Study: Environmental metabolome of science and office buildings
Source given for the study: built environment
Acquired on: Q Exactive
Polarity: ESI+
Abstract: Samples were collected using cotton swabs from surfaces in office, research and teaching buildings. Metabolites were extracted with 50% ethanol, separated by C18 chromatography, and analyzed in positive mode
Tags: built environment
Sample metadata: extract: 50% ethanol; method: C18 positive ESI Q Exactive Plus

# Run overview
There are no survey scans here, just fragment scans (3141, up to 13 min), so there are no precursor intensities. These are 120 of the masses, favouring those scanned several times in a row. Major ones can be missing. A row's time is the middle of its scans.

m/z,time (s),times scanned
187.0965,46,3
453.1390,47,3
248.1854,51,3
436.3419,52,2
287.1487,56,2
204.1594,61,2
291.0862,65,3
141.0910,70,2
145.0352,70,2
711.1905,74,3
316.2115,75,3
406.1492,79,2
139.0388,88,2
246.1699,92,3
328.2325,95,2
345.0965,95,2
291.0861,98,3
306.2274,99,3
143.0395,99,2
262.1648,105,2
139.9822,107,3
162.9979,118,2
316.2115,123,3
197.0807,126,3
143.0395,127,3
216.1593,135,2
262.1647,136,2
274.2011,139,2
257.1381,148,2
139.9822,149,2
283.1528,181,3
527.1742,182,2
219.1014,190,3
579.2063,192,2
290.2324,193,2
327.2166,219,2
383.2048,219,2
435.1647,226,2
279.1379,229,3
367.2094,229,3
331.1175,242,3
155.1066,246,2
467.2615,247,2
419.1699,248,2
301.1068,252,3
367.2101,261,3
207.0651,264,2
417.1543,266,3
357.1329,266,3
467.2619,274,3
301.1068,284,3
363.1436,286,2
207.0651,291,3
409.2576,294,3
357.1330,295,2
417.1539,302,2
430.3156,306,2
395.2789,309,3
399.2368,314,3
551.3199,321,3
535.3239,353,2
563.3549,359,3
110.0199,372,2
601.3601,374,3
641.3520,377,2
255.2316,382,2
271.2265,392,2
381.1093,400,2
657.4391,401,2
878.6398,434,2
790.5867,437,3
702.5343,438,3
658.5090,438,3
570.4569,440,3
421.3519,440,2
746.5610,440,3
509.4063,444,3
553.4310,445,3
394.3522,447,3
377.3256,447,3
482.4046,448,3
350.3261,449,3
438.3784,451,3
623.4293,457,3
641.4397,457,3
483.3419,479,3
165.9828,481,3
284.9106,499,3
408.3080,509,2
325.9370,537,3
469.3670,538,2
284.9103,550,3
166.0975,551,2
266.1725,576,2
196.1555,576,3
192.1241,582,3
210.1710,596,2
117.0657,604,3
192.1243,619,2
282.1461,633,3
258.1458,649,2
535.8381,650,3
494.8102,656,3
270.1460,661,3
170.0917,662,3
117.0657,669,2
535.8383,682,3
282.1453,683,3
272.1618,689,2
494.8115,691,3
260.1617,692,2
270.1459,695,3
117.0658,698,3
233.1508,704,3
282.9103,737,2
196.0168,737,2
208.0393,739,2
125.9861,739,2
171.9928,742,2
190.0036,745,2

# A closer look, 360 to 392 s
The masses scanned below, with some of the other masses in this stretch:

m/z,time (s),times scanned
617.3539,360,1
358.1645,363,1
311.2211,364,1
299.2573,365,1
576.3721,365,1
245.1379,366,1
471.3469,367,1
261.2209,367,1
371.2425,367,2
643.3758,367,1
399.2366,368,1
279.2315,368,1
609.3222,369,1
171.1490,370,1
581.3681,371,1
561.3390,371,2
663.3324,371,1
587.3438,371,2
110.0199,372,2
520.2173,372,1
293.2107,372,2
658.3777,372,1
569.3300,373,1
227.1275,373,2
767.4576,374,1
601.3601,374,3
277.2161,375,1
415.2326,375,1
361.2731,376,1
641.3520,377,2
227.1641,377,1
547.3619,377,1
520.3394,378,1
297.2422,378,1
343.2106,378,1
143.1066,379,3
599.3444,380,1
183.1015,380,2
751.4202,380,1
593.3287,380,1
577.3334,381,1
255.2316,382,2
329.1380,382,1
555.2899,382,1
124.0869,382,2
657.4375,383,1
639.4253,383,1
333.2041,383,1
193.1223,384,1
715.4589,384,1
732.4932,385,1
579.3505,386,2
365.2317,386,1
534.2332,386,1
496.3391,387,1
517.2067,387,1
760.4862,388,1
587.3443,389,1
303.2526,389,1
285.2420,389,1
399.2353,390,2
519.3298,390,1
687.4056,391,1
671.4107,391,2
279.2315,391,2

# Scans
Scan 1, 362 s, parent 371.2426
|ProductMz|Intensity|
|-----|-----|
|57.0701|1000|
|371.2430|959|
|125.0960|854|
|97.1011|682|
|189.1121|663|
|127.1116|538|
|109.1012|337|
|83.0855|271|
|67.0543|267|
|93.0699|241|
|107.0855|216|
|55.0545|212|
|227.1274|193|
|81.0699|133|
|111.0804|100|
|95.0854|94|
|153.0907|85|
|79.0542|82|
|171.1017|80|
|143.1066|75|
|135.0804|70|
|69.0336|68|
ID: Best ion formula, uncertain: C20H35O6+. Confidence 0.88.
Annotated peaks:
- 371.2430 = C20H35O6+ (precursor)
- 227.1274 = C12H19O4+
- 189.1121 = C9H17O4+
- 171.1017 = C9H15O3+
- 153.0907 = C9H13O2+
- 143.1066 = C8H15O2+
- 135.0804 = C9H11O+
- 127.1116 = C8H15O+
- 111.0804 = C7H11O+
- 109.1012 = C8H13+
- 107.0855 = C8H11+
- 97.1011 = C7H13+
- 95.0854 = C7H11+
- 93.0699 = C7H9+
- 83.0855 = C6H11+
- 81.0699 = C6H9+
- 79.0542 = C6H7+
- 69.0336 = C4H5O+
- 67.0543 = C5H7+
- 57.0701 = C4H9+
- 55.0545 = C4H7+

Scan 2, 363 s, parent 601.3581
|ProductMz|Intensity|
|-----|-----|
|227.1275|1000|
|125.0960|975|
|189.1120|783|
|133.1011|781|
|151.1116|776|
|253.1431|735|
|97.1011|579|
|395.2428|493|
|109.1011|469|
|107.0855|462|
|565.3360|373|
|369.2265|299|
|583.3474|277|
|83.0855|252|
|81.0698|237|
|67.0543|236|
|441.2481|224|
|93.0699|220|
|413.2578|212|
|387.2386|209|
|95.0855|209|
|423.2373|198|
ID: Best ion formula, uncertain: C31H53O11+. Another ion of the same compound would help confirm this. Confidence 0.54.
Annotated peaks:
- 583.3474 = C31H51O10+ loss of H2O
- 565.3360 = C31H49O9+ loss of 2 H2O
- 441.2481 = C23H37O8+
- 423.2373 = C23H35O7+
- 395.2428 = C22H35O6+
- 369.2265 = C20H33O6+
- 253.1431 = C14H21O4+
- 227.1275 = C12H19O4+
- 189.1120 = C9H17O4+
- 151.1116 = C10H15O+
- 133.1011 = C10H13+
- 109.1011 = C8H13+
- 107.0855 = C8H11+
- 97.1011 = C7H13+
- 95.0855 = C7H11+
- 93.0699 = C7H9+
- 83.0855 = C6H11+
- 81.0698 = C6H9+
- 67.0543 = C5H7+

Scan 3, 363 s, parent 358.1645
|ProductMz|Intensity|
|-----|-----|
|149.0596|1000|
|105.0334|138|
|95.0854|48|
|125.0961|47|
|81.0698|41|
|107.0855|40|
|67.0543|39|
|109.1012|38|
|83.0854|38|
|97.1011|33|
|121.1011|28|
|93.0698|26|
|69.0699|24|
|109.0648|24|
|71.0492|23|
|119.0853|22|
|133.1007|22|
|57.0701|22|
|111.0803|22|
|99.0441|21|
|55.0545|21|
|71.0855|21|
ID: Best ion formula, uncertain: C20H24NO5+. Confidence 0.56.
Annotated peaks:
- 149.0596 = C9H9O2+
- 107.0855 = C8H11+
- 105.0334 = C7H5O+
- 95.0854 = C7H11+
- 81.0698 = C6H9+

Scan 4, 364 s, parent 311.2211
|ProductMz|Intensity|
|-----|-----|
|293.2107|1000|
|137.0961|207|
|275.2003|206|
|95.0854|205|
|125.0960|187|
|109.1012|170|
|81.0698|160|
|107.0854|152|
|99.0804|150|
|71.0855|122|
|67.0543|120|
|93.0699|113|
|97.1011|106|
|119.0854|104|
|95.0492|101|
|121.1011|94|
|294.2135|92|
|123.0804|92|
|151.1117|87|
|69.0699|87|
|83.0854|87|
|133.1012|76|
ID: Composition C18H31O4+; not identified further. Confidence 1.00.
Annotated peaks:
- 293.2107 = C18H29O3+ loss of H2O
- 275.2003 = C18H27O2+ loss of 2 H2O
- 151.1117 = C10H15O+
- 137.0961 = C9H13O+
- 133.1012 = C10H13+
- 123.0804 = C8H11O+
- 121.1011 = C9H13+
- 119.0854 = C9H11+
- 109.1012 = C8H13+
- 107.0854 = C8H11+
- 99.0804 = C6H11O+
- 97.1011 = C7H13+
- 95.0854 = C7H11+
- 95.0492 = C6H7O+
- 93.0699 = C7H9+
- 83.0854 = C6H11+
- 81.0698 = C6H9+
- 71.0855 = C5H11+
- 69.0699 = C5H9+
- 67.0543 = C5H7+

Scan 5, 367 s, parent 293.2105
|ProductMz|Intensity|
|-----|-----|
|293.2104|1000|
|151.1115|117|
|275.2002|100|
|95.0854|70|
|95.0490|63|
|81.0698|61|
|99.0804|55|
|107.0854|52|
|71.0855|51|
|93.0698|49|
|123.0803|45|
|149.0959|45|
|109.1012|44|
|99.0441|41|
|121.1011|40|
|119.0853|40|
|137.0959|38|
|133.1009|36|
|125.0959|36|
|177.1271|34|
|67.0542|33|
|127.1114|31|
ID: Composition C18H29O3+; not identified further. Confidence 1.00.
Annotated peaks:
- 293.2104 = C18H29O3+ (precursor)
- 275.2002 = C18H27O2+ loss of H2O
- 177.1271 = C12H17O+
- 151.1115 = C10H15O+
- 149.0959 = C10H13O+
- 137.0959 = C9H13O+
- 133.1009 = C10H13+
- 127.1114 = C8H15O+
- 123.0803 = C8H11O+
- 121.1011 = C9H13+
- 119.0853 = C9H11+
- 109.1012 = C8H13+
- 107.0854 = C8H11+
- 99.0804 = C6H11O+
- 99.0441 = C5H7O2+
- 95.0854 = C7H11+
- 95.0490 = C6H7O+
- 93.0698 = C7H9+
- 81.0698 = C6H9+
- 71.0855 = C5H11+
- 67.0542 = C5H7+

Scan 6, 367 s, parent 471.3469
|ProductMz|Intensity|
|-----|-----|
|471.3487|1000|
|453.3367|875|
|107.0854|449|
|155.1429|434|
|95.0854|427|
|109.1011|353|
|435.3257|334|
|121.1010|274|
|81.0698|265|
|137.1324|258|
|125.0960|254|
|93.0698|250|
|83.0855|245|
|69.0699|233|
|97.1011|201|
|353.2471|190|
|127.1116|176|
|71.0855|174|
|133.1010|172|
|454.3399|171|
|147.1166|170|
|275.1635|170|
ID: Composition C30H47O4+; not identified further. Confidence 1.00.
Annotated peaks:
- 471.3487 = C30H47O4+ (precursor)
- 453.3367 = C30H45O3+ loss of H2O
- 435.3257 = C30H43O2+ loss of 2 H2O
- 353.2471 = C24H33O2+
- 275.1635 = C17H23O3+
- 155.1429 = C10H19O+
- 147.1166 = C11H15+
- 137.1324 = C10H17+
- 133.1010 = C10H13+
- 127.1116 = C8H15O+
- 121.1010 = C9H13+
- 109.1011 = C8H13+
- 107.0854 = C8H11+
- 97.1011 = C7H13+
- 95.0854 = C7H11+
- 93.0698 = C7H9+
- 83.0855 = C6H11+
- 81.0698 = C6H9+
- 71.0855 = C5H11+
- 69.0699 = C5H9+

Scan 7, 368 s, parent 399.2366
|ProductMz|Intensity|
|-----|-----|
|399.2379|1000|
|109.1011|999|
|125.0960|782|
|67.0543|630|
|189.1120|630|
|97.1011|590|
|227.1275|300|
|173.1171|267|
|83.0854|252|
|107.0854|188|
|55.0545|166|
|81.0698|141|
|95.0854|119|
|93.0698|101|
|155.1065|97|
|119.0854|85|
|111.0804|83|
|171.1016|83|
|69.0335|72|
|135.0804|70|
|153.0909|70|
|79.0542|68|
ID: Composition C21H35O7+; not identified further. Possibly formed in the source. Confidence 0.94.
Annotated peaks:
- 399.2379 = C21H35O7+ (precursor)
- 227.1275 = C12H19O4+
- 189.1120 = C9H17O4+
- 173.1171 = C9H17O3+
- 171.1016 = C9H15O3+
- 155.1065 = C9H15O2+
- 153.0909 = C9H13O2+
- 135.0804 = C9H11O+
- 119.0854 = C9H11+
- 111.0804 = C7H11O+
- 109.1011 = C8H13+
- 107.0854 = C8H11+
- 97.1011 = C7H13+
- 95.0854 = C7H11+
- 93.0698 = C7H9+
- 83.0854 = C6H11+
- 81.0698 = C6H9+
- 79.0542 = C6H7+
- 69.0335 = C4H5O+
- 67.0543 = C5H7+
- 55.0545 = C4H7+

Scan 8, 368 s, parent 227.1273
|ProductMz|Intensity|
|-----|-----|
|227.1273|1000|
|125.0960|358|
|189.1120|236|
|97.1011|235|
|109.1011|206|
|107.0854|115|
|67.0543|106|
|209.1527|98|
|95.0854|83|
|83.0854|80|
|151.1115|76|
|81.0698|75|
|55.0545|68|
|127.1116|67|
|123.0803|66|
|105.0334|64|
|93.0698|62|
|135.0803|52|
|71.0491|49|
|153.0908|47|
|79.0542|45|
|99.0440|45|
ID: Composition C12H19O4+; not identified further. Possibly formed in the source. Confidence 0.99.
Annotated peaks:
- 227.1273 = C12H19O4+ (precursor)
- 189.1120 = C9H17O4+ loss of C3H2
- 153.0908 = C9H13O2+ loss of C3H6O2
- 151.1115 = C10H15O+ loss of C2H4O3
- 135.0803 = C9H11O+ loss of C3H8O3
- 127.1116 = C8H15O+
- 123.0803 = C8H11O+
- 109.1011 = C8H13+
- 107.0854 = C8H11+
- 105.0334 = C7H5O+
- 99.0440 = C5H7O2+
- 97.1011 = C7H13+
- 95.0854 = C7H11+
- 93.0698 = C7H9+
- 83.0854 = C6H11+
- 81.0698 = C6H9+
- 79.0542 = C6H7+
- 71.0491 = C4H7O+
- 67.0543 = C5H7+
- 55.0545 = C4H7+

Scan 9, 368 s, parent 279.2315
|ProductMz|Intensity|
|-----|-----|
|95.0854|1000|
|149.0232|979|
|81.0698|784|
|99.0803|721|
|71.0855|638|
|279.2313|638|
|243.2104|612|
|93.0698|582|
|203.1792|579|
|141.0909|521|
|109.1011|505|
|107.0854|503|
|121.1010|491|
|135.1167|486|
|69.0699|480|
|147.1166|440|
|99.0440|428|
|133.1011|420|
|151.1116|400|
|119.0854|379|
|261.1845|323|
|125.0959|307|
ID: Composition C18H31O2+; not identified further. Confidence 1.00.
Annotated peaks:
- 279.2313 = C18H31O2+ (precursor)
- 243.2104 = C18H27+ loss of 2 H2O
- 203.1792 = C15H23+ loss of C3H8O2
- 151.1116 = C10H15O+
- 147.1166 = C11H15+
- 141.0909 = C8H13O2+
- 135.1167 = C10H15+
- 133.1011 = C10H13+
- 121.1010 = C9H13+
- 119.0854 = C9H11+
- 109.1011 = C8H13+
- 107.0854 = C8H11+
- 99.0803 = C6H11O+
- 99.0440 = C5H7O2+
- 95.0854 = C7H11+
- 93.0698 = C7H9+
- 81.0698 = C6H9+
- 71.0855 = C5H11+
- 69.0699 = C5H9+

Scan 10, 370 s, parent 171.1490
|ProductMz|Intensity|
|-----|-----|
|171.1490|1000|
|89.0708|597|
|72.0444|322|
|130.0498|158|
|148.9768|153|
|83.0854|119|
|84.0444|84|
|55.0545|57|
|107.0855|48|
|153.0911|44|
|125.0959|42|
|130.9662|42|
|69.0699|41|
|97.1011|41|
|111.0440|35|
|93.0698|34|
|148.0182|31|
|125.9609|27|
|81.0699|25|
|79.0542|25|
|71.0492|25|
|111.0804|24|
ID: Likely formula C9H18N2O ([M+H]+, ion C9H19N2O+). Confidence 0.90.
Structure candidates for C9H18N2O [M+H]+, most likely first:
- 0.14 3-Cyclohexyl-1,1-dimethylurea, CN(C)C(=O)NC1CCCCC1
- 0.86 other
Annotated peaks:
- 171.1490 = C9H19N2O+ (precursor)
- 107.0855 = C8H11+
- 97.1011 = C7H13+ loss of C2H6N2O
- 93.0698 = C7H9+
- 89.0708 = C3H9N2O+ loss of C6H10
- 84.0444 = C4H6NO+ loss of C5H13N
- 83.0854 = C6H11+ loss of C3H8N2O
- 81.0699 = C6H9+ loss of C3H10N2O
- 79.0542 = C6H7+
- 72.0444 = C3H6NO+ loss of C6H13N
- 71.0492 = C4H7O+
- 69.0699 = C5H9+
- 55.0545 = C4H7+

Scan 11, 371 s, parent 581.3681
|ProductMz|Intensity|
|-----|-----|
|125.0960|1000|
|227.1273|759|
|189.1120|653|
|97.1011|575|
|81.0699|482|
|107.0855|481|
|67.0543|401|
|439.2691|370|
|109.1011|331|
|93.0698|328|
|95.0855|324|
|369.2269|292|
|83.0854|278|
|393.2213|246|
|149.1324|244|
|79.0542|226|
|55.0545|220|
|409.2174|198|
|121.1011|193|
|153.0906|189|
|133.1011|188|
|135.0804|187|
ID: Composition C32H53O9+; not identified further. Confidence 0.99.
Annotated peaks:
- 439.2691 = C24H39O7+
- 369.2269 = C20H33O6+
- 227.1273 = C12H19O4+
- 189.1120 = C9H17O4+
- 153.0906 = C9H13O2+
- 149.1324 = C11H17+
- 135.0804 = C9H11O+
- 133.1011 = C10H13+
- 121.1011 = C9H13+
- 109.1011 = C8H13+
- 107.0855 = C8H11+
- 97.1011 = C7H13+
- 95.0855 = C7H11+
- 93.0698 = C7H9+
- 83.0854 = C6H11+
- 81.0699 = C6H9+
- 79.0542 = C6H7+
- 67.0543 = C5H7+
- 55.0545 = C4H7+

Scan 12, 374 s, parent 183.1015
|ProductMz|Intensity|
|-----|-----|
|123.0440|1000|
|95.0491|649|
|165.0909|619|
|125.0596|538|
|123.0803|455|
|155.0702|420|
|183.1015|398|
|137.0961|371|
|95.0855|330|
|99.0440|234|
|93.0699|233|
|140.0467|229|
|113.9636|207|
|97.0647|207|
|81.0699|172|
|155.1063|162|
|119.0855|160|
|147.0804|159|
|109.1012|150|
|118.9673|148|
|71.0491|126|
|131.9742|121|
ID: Composition C10H15O3+; not identified further. Confidence 1.00.
Annotated peaks:
- 183.1015 = C10H15O3+ (precursor)
- 165.0909 = C10H13O2+ loss of H2O
- 155.1063 = C9H15O2+ loss of CO
- 155.0702 = C8H11O3+ loss of C2H4
- 147.0804 = C10H11O+ loss of 2 H2O
- 140.0467 = C7H8O3+•
- 137.0961 = C9H13O+ loss of CH2O2
- 125.0596 = C7H9O2+ loss of C3H6O
- 123.0803 = C8H11O+ loss of C2H4O2
- 123.0440 = C7H7O2+ loss of C3H8O
- 119.0855 = C9H11+ loss of CH2O2 + H2O
- 109.1012 = C8H13+ loss of C2H2O3
- 99.0440 = C5H7O2+ loss of C5H8O
- 97.0647 = C6H9O+ loss of C4H6O2
- 95.0855 = C7H11+ loss of C3H4O3
- 95.0491 = C6H7O+ loss of C4H8O2
- 93.0699 = C7H9+ loss of C3H6O3
- 81.0699 = C6H9+
- 71.0491 = C4H7O+

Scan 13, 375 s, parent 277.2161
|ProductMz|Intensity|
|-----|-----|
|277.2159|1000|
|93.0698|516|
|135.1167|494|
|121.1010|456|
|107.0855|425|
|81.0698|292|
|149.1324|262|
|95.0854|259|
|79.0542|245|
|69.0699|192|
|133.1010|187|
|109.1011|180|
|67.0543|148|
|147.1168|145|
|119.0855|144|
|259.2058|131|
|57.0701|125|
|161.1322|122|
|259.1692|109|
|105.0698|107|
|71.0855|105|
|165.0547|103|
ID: Composition C18H29O2+; not identified further. Confidence 1.00.
Annotated peaks:
- 277.2159 = C18H29O2+ (precursor)
- 259.2058 = C18H27O+ loss of H2O
- 161.1322 = C12H17+
- 149.1324 = C11H17+
- 147.1168 = C11H15+
- 135.1167 = C10H15+
- 133.1010 = C10H13+
- 121.1010 = C9H13+
- 119.0855 = C9H11+
- 109.1011 = C8H13+
- 107.0855 = C8H11+
- 105.0698 = C8H9+
- 95.0854 = C7H11+
- 93.0698 = C7H9+
- 81.0698 = C6H9+
- 79.0542 = C6H7+
- 71.0855 = C5H11+
- 69.0699 = C5H9+
- 67.0543 = C5H7+
- 57.0701 = C4H9+

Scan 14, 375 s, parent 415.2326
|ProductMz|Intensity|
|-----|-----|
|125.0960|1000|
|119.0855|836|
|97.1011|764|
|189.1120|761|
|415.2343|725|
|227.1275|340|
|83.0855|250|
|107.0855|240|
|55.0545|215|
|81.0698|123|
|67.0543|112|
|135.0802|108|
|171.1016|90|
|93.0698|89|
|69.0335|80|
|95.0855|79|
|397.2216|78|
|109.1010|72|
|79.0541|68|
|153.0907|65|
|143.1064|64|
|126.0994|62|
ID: Composition C21H35O8+; not identified further. Confidence 0.94.
Annotated peaks:
- 415.2343 = C21H35O8+ (precursor)
- 397.2216 = C21H33O7+ loss of H2O
- 227.1275 = C12H19O4+
- 189.1120 = C9H17O4+
- 171.1016 = C9H15O3+
- 153.0907 = C9H13O2+
- 143.1064 = C8H15O2+
- 135.0802 = C9H11O+
- 119.0855 = C9H11+
- 109.1010 = C8H13+
- 107.0855 = C8H11+
- 97.1011 = C7H13+
- 95.0855 = C7H11+
- 93.0698 = C7H9+
- 83.0855 = C6H11+
- 81.0698 = C6H9+
- 79.0541 = C6H7+
- 69.0335 = C4H5O+
- 67.0543 = C5H7+
- 55.0545 = C4H7+

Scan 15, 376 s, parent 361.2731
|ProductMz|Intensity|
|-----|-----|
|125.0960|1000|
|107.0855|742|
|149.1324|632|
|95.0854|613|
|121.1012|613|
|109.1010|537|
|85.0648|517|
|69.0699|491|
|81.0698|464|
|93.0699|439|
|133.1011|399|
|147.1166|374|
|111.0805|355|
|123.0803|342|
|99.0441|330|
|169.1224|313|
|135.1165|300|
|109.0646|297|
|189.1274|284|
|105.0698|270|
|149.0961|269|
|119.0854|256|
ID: Composition C23H37O3+; not identified further. Confidence 0.99.
Annotated peaks:
- 189.1274 = C13H17O+
- 169.1224 = C10H17O2+
- 149.1324 = C11H17+
- 149.0961 = C10H13O+
- 147.1166 = C11H15+
- 135.1165 = C10H15+
- 133.1011 = C10H13+
- 123.0803 = C8H11O+
- 121.1012 = C9H13+
- 119.0854 = C9H11+
- 111.0805 = C7H11O+
- 109.1010 = C8H13+
- 109.0646 = C7H9O+
- 107.0855 = C8H11+
- 105.0698 = C8H9+
- 99.0441 = C5H7O2+
- 95.0854 = C7H11+
- 93.0699 = C7H9+
- 85.0648 = C5H9O+
- 81.0698 = C6H9+
- 69.0699 = C5H9+

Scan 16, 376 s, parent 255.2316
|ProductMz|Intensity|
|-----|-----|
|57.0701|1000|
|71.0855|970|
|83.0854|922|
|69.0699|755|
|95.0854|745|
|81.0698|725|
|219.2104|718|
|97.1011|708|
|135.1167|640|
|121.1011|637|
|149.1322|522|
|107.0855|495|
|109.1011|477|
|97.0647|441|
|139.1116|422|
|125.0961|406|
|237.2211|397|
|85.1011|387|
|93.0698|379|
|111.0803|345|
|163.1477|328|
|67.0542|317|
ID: Composition C16H31O2+; not identified further. Confidence 1.00.
Annotated peaks:
- 237.2211 = C16H29O+ loss of H2O
- 219.2104 = C16H27+ loss of 2 H2O
- 139.1116 = C9H15O+
- 135.1167 = C10H15+
- 121.1011 = C9H13+
- 111.0803 = C7H11O+
- 109.1011 = C8H13+
- 107.0855 = C8H11+
- 97.1011 = C7H13+
- 97.0647 = C6H9O+
- 95.0854 = C7H11+
- 93.0698 = C7H9+
- 85.1011 = C6H13+
- 83.0854 = C6H11+
- 81.0698 = C6H9+
- 71.0855 = C5H11+
- 69.0699 = C5H9+
- 67.0542 = C5H7+
- 57.0701 = C4H9+

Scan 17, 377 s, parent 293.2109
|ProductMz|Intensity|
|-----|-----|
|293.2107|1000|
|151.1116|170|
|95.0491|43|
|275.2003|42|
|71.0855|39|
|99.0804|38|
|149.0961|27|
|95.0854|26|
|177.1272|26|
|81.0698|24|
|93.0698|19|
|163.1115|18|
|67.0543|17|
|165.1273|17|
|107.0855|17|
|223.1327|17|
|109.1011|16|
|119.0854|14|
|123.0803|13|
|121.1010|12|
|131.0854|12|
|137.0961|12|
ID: Composition C18H29O3+; not identified further. Confidence 1.00.
Annotated peaks:
- 293.2107 = C18H29O3+ (precursor)
- 275.2003 = C18H27O2+ loss of H2O
- 223.1327 = C13H19O3+ loss of C5H10
- 177.1272 = C12H17O+
- 165.1273 = C11H17O+
- 163.1115 = C11H15O+
- 151.1116 = C10H15O+
- 149.0961 = C10H13O+
- 137.0961 = C9H13O+
- 131.0854 = C10H11+
- 123.0803 = C8H11O+
- 121.1010 = C9H13+
- 119.0854 = C9H11+
- 109.1011 = C8H13+
- 107.0855 = C8H11+
- 99.0804 = C6H11O+
- 95.0854 = C7H11+
- 95.0491 = C6H7O+
- 93.0698 = C7H9+
- 81.0698 = C6H9+
- 71.0855 = C5H11+
- 67.0543 = C5H7+

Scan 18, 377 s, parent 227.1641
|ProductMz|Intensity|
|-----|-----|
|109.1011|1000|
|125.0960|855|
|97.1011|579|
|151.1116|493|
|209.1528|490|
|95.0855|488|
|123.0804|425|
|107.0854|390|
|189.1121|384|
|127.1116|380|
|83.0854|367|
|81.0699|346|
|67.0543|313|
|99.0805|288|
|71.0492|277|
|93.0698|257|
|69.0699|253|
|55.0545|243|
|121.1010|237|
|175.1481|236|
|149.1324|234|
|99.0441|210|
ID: Composition C13H23O3+; not identified further. Confidence 1.00.
Annotated peaks:
- 209.1528 = C13H21O2+ loss of H2O
- 151.1116 = C10H15O+ loss of C3H8O2
- 149.1324 = C11H17+ loss of C2H6O3
- 127.1116 = C8H15O+
- 123.0804 = C8H11O+
- 121.1010 = C9H13+
- 109.1011 = C8H13+
- 107.0854 = C8H11+
- 99.0805 = C6H11O+
- 99.0441 = C5H7O2+
- 97.1011 = C7H13+
- 95.0855 = C7H11+
- 93.0698 = C7H9+
- 83.0854 = C6H11+
- 81.0699 = C6H9+
- 71.0492 = C4H7O+
- 69.0699 = C5H9+
- 67.0543 = C5H7+
- 55.0545 = C4H7+

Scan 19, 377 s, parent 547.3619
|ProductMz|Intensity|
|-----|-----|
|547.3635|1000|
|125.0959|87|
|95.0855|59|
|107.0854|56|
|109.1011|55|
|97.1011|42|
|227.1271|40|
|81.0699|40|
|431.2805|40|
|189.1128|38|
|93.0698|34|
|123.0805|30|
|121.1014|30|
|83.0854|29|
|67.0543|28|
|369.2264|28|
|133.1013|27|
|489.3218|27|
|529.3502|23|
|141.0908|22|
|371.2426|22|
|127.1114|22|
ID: Precursor ion composition C32H51O7+; no structure assigned.
Annotated peaks:
- 547.3635 = C32H51O7+ (precursor)
- 489.3218 = C29H45O6+ loss of C3H6O
- 371.2426 = C20H35O6+
- 369.2264 = C20H33O6+
- 227.1271 = C12H19O4+
- 189.1128 = C9H17O4+
- 141.0908 = C8H13O2+
- 133.1013 = C10H13+
- 127.1114 = C8H15O+
- 123.0805 = C8H11O+
- 121.1014 = C9H13+
- 109.1011 = C8H13+
- 107.0854 = C8H11+
- 97.1011 = C7H13+
- 95.0855 = C7H11+
- 93.0698 = C7H9+
- 83.0854 = C6H11+
- 81.0699 = C6H9+
- 67.0543 = C5H7+

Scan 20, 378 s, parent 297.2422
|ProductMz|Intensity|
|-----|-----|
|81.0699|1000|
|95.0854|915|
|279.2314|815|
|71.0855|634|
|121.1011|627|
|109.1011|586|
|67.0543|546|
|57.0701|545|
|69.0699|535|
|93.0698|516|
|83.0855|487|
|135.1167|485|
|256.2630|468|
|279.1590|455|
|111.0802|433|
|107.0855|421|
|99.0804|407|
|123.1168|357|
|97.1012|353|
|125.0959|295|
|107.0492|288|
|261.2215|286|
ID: Composition C18H33O3+; not identified further. Confidence 1.00.
Annotated peaks:
- 279.2314 = C18H31O2+ loss of H2O
- 261.2215 = C18H29O+ loss of 2 H2O
- 135.1167 = C10H15+
- 123.1168 = C9H15+
- 121.1011 = C9H13+
- 111.0802 = C7H11O+
- 109.1011 = C8H13+
- 107.0855 = C8H11+
- 107.0492 = C7H7O+
- 99.0804 = C6H11O+
- 97.1012 = C7H13+
- 95.0854 = C7H11+
- 93.0698 = C7H9+
- 83.0855 = C6H11+
- 81.0699 = C6H9+
- 71.0855 = C5H11+
- 69.0699 = C5H9+
- 67.0543 = C5H7+
- 57.0701 = C4H9+

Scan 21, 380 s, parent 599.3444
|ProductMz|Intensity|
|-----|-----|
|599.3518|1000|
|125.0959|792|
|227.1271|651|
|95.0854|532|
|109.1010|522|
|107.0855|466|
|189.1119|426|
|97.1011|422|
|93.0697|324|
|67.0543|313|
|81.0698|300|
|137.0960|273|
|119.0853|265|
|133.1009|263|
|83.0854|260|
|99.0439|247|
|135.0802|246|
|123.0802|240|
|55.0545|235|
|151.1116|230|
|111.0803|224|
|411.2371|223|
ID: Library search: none. Tentative formulas, best first: C32H47N4O7+, score 0.09. Low-mass fragments fit 151.1116 C10H15O+, 137.0960 C9H13O+, 135.0802 C9H11O+, 133.1009 C10H13+, 123.0802 C8H11O+, 119.0853 C9H11+, 111.0803 C7H11O+, 109.1010 C8H13+, 107.0855 C8H11+, 99.0439 C5H7O2+, 97.1011 C7H13+, 95.0854 C7H11+, 93.0697 C7H9+, 83.0854 C6H11+, 81.0698 C6H9+, 67.0543 C5H7+, 55.0545 C4H7+.

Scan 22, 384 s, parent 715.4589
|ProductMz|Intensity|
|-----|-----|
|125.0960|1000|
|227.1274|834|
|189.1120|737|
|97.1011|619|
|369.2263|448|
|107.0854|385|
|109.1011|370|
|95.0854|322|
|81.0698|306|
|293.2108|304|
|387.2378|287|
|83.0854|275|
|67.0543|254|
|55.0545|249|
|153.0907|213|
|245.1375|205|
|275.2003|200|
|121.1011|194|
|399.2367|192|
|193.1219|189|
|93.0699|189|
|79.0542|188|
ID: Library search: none. Tentative formulas, best first: C33H67N2O14+, score 0.11. Low-mass fragments fit 121.1011 C9H13+, 109.1011 C8H13+, 107.0854 C8H11+, 97.1011 C7H13+, 95.0854 C7H11+, 93.0699 C7H9+, 83.0854 C6H11+, 81.0698 C6H9+, 79.0542 C6H7+, 67.0543 C5H7+, 55.0545 C4H7+.

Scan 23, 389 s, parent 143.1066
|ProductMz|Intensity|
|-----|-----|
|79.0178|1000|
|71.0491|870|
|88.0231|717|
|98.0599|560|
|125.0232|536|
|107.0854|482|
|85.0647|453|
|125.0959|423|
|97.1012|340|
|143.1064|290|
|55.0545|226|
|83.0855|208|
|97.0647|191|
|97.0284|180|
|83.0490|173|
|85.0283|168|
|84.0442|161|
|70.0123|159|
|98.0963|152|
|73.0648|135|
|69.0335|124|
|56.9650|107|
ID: Likely formula C8H14O2 ([M+H]+, ion C8H15O2+).

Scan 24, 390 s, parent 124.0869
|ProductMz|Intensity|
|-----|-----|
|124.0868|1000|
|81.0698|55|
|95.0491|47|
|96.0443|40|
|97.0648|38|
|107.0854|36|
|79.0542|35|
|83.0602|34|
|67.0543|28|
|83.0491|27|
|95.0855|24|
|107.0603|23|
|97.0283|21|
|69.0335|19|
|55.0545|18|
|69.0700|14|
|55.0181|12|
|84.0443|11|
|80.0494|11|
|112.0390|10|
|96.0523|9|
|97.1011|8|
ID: Composition C6H10N3+; not identified further.

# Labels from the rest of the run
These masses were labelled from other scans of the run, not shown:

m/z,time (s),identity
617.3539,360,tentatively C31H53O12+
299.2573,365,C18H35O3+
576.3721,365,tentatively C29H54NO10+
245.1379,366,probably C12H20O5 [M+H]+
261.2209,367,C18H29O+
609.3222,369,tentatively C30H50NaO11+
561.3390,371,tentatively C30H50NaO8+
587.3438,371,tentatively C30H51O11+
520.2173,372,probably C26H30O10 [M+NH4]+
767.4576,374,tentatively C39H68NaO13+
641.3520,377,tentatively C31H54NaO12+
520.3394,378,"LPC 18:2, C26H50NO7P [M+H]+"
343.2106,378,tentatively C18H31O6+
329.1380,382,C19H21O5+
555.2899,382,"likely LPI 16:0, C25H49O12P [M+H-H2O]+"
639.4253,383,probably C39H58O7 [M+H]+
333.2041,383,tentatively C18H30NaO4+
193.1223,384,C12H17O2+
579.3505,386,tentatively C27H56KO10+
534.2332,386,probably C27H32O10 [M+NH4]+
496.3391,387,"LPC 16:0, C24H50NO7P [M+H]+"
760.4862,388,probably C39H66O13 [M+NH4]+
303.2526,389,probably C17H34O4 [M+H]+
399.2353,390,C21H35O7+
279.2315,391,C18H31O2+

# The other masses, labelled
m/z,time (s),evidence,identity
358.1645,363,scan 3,tentatively C20H24NO5+
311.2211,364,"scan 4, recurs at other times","C18H31O4+ (perhaps background, or a peak's tail)"
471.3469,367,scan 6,C30H47O4+
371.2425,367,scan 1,tentatively C20H35O6+
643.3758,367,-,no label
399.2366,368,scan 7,C21H35O7+
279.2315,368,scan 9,C18H31O2+
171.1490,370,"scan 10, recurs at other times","probably C9H18N2O [M+H]+ (perhaps background, or a peak's tail)"
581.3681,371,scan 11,C32H53O9+
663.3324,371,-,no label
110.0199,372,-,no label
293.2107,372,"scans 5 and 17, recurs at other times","C18H29O3+ (perhaps background, or a peak's tail)"
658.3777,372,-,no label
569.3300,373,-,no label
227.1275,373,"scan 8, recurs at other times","C12H19O4+ (perhaps background, or a peak's tail)"
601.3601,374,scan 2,tentatively C31H53O11+
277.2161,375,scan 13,C18H29O2+
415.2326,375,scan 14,C21H35O8+
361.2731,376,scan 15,C23H37O3+
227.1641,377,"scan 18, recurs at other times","C13H23O3+ (perhaps background, or a peak's tail)"
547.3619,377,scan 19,C32H51O7+
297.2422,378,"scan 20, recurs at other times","C18H33O3+ (perhaps background, or a peak's tail)"
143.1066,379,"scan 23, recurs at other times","probably C8H14O2 [M+H]+ (perhaps background, or a peak's tail)"
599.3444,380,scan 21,no label
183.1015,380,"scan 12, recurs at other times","C10H15O3+ (perhaps background, or a peak's tail)"
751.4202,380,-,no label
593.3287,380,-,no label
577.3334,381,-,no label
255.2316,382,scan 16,C16H31O2+
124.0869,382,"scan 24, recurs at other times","probably C6H10N3+ (perhaps background, or a peak's tail)"
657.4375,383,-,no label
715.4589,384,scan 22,no label
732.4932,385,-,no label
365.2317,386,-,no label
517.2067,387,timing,probably [M+H]+ of the molecule that gives 534.2332 (C27H32O10)
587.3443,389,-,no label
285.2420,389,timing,probably [M+H-H2O]+ of the molecule that gives 303.2526 (C17H34O4)
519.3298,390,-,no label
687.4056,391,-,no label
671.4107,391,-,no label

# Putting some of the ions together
- At 386 s, 2 masses probably come from one molecule, C27H32O10: 534.2332 [M+NH4]+ and 517.2067 [M+H]+.
- At 389 s, 2 masses probably come from one molecule, C17H34O4: 303.2526 [M+H]+ and 285.2420 [M+H-H2O]+.